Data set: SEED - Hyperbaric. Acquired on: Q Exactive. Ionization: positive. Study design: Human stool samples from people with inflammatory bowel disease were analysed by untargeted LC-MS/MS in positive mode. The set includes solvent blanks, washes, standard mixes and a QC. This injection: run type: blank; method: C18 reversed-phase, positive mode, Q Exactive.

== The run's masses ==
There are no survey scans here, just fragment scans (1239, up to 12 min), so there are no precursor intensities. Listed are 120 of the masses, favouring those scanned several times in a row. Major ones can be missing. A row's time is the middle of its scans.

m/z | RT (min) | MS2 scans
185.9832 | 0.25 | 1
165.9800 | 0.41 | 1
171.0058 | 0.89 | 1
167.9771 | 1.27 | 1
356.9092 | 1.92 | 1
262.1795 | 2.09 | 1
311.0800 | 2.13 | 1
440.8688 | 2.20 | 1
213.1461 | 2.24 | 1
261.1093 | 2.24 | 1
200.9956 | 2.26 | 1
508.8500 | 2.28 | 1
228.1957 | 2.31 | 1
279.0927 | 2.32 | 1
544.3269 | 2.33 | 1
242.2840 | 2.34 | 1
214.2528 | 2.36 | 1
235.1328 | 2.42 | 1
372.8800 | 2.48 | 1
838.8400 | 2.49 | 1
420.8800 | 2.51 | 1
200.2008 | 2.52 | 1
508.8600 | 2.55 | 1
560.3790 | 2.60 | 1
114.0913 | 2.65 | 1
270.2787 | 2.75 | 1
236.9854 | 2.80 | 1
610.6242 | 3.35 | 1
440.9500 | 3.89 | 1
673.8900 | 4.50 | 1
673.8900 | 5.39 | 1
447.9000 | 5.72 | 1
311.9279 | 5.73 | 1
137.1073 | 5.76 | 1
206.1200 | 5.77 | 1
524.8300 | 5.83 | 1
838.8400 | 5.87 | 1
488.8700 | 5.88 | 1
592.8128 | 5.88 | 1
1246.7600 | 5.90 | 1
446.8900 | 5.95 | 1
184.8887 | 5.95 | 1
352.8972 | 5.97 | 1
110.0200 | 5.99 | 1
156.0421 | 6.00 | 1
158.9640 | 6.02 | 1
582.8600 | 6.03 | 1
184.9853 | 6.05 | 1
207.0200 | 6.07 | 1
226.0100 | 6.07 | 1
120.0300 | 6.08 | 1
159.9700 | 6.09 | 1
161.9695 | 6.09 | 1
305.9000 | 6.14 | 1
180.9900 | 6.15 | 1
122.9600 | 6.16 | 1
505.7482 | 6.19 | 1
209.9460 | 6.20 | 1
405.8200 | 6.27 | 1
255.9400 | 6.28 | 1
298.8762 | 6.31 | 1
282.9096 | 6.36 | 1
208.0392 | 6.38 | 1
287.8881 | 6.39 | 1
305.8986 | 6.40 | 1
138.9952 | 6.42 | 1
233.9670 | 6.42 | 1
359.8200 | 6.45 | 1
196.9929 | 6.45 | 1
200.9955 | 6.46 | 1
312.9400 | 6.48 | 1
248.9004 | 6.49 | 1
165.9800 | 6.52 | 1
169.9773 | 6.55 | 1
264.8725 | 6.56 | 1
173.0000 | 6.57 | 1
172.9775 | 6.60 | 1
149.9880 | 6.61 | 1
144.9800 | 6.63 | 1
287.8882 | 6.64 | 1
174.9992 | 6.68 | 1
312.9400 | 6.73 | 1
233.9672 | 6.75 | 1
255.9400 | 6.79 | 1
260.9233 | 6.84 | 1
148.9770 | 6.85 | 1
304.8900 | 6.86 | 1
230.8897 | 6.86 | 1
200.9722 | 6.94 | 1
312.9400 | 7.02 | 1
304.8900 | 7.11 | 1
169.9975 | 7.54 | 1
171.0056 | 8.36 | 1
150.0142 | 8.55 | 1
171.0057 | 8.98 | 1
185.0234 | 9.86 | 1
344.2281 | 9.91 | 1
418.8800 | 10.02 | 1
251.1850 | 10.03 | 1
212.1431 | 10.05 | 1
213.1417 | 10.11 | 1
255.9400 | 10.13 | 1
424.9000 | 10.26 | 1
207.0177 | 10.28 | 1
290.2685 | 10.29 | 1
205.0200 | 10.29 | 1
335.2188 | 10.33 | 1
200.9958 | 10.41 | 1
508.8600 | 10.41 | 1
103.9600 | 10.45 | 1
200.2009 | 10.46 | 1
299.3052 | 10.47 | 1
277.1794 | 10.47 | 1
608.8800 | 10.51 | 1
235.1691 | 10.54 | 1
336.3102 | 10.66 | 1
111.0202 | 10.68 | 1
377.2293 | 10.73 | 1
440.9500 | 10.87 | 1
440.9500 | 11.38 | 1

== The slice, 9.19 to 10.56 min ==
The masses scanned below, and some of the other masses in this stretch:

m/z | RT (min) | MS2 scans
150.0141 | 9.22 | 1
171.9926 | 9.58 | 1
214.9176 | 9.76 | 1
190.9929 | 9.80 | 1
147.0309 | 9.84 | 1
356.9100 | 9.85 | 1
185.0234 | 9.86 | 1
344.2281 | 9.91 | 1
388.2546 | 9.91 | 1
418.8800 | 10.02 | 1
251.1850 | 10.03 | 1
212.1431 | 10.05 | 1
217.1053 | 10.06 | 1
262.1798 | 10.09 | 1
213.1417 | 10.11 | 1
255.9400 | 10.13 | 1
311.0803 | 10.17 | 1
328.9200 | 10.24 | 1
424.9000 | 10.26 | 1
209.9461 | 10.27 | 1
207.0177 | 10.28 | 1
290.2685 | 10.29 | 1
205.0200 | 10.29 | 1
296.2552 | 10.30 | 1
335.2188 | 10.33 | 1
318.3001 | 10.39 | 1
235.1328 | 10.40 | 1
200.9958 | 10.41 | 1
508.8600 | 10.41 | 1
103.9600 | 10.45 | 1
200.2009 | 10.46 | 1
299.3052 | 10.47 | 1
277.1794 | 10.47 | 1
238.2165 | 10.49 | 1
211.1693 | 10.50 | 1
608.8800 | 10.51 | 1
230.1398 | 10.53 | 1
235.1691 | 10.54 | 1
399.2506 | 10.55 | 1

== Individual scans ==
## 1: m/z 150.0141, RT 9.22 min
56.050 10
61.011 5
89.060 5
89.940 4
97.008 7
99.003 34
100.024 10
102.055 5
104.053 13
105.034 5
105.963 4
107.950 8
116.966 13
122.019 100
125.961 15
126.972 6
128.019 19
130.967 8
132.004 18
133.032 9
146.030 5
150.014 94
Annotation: Mass differences fit H2O to 132.004, CO to 122.019.

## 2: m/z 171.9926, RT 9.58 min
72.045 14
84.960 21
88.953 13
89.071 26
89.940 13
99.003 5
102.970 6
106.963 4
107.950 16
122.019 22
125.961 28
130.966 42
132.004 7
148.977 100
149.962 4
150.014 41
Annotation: Likely inorganic or metal-containing ion.

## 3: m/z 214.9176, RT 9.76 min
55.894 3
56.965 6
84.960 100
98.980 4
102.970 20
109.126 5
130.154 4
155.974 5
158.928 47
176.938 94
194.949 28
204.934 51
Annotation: Likely inorganic or metal-containing ion.

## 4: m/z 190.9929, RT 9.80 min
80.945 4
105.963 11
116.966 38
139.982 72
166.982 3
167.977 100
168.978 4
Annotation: Likely inorganic or metal-containing ion.

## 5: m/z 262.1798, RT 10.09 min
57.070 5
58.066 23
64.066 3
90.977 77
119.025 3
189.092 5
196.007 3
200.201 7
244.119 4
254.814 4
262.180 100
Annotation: Ion formula probably C16H24NO2+. The call may need more than this one scan.

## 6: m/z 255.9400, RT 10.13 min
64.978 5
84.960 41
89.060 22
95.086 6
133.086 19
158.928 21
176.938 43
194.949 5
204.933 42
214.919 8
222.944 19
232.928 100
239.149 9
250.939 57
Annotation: Likely inorganic or metal-containing ion.

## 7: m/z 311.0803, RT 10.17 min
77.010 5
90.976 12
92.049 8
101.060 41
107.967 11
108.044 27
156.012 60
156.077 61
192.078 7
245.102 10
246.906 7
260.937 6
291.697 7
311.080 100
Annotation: [M+H]+ of C12H14N4O4S, probably Sulfadimethoxine, COc1cc(NS(=O)(=O)c2ccc(N)cc2)nc(OC)n1. Class: Benzene and substituted derivatives.
Annotated peaks:
- 311.080 precursor
- 245.102 C12H13N4O2+
- 192.078 C9H10N3O2+
- 156.077 C6H10N3O2+ (piece *Nc1cc(OC)nc(OC)n1)
- 156.012 C6H6NO2S+ (piece *S(=O)(=O)c1ccc(N)cc1)
- 108.044 C6H6NO+
- 101.060 C5H9O2+
- 92.049 C6H6N+ (piece *c1ccc(N)cc1)
Structure candidates for C12H14N4O4S [M+H]+, most likely first:
- Sulfadimethoxine, COc1cc(NS(=O)(=O)c2ccc(N)cc2)nc(OC)n1, p=72%
- sulphamoprine, COc1cc(OC)nc(NS(=O)(=O)c2ccc(N)cc2)n1, p=10%
- Sulfadoxine, COc1ncnc(NS(=O)(=O)c2ccc(N)cc2)c1OC, p=8%
- other, p=10%

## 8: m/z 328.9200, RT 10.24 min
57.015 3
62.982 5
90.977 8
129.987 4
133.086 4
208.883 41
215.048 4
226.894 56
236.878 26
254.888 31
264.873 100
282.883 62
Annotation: Likely inorganic or metal-containing ion.

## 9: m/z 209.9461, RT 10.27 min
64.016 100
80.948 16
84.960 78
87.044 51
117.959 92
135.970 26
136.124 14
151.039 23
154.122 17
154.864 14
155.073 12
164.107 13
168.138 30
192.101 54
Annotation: Likely inorganic or metal-containing ion.

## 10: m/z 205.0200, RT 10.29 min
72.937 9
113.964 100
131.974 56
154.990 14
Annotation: Likely inorganic or metal-containing ion.

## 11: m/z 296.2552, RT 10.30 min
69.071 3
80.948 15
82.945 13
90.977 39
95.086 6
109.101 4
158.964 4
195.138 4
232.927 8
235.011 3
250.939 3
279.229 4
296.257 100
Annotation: Ion formula probably C16H35NNaO2+. Another ion of the same compound would help confirm this.

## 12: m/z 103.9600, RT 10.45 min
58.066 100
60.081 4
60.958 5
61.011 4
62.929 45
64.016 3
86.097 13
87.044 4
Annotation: Not annotated.

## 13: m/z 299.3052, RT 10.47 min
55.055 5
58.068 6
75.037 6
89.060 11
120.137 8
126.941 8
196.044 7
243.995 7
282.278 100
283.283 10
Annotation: Ion C18H39N2O+, likely [M+H]+ of C18H38N2O; structure open.
Annotated peaks:
- 282.278 C18H36NO+
- 55.055 C4H7+
Structure candidates for C18H38N2O [M+H]+, most likely first:
- N-(2-aminoethyl)hexadecanamide, CCCCCCCCCCCCCCCC(=O)NCCN, p=27%
- CCCCCCCCCCCCCCC(=O)NCCCN (in silico), p=8%
- other, p=65%

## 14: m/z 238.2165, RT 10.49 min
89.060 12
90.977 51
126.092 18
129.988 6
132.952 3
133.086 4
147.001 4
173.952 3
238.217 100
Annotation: Ion formula probably C15H28NO+. The call may need more than this one scan.

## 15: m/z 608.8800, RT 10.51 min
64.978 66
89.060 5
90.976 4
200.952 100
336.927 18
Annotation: Likely inorganic or metal-containing ion.

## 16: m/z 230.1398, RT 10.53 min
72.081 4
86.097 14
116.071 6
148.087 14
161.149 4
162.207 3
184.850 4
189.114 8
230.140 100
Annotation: Unassigned.

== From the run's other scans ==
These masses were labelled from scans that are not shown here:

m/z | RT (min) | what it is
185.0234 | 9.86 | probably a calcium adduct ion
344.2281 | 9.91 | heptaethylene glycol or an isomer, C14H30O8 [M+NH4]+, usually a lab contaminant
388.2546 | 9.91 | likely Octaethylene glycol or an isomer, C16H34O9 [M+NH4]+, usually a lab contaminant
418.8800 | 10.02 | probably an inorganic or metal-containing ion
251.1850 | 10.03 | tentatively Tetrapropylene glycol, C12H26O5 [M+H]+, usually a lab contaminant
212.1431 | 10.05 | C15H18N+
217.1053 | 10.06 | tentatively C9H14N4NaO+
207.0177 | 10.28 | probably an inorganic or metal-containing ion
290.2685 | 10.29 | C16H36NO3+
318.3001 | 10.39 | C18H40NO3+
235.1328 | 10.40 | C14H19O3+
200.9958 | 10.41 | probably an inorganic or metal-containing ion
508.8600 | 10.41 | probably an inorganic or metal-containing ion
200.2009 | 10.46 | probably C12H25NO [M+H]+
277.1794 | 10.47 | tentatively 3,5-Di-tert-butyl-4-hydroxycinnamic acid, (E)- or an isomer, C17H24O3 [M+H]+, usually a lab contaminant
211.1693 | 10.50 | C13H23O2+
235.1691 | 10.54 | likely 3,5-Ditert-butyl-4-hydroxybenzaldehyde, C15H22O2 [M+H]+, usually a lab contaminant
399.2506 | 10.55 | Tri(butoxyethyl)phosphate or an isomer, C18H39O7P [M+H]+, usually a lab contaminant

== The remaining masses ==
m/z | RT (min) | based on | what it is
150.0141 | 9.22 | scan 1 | unknown
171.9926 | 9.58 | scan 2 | probably an inorganic or metal-containing ion
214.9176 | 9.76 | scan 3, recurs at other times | probably an inorganic or metal-containing ion (perhaps background, or a peak's tail)
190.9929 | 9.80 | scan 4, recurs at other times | probably an inorganic or metal-containing ion (perhaps background, or a peak's tail)
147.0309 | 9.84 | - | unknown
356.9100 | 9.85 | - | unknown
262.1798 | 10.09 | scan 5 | tentatively C16H24NO2+
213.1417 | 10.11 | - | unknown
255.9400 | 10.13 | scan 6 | probably an inorganic or metal-containing ion
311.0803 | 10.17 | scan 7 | likely Sulfadimethoxine, C12H14N4O4S [M+H]+, often an added standard
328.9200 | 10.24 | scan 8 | probably an inorganic or metal-containing ion
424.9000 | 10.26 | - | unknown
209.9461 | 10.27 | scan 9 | probably an inorganic or metal-containing ion
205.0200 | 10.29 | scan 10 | probably an inorganic or metal-containing ion
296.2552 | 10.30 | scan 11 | tentatively C16H35NNaO2+
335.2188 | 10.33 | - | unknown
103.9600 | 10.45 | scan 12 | unknown
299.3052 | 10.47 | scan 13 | probably C18H38N2O [M+H]+
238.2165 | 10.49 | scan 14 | tentatively C15H28NO+
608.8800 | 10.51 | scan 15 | probably an inorganic or metal-containing ion
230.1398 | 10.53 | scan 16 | unknown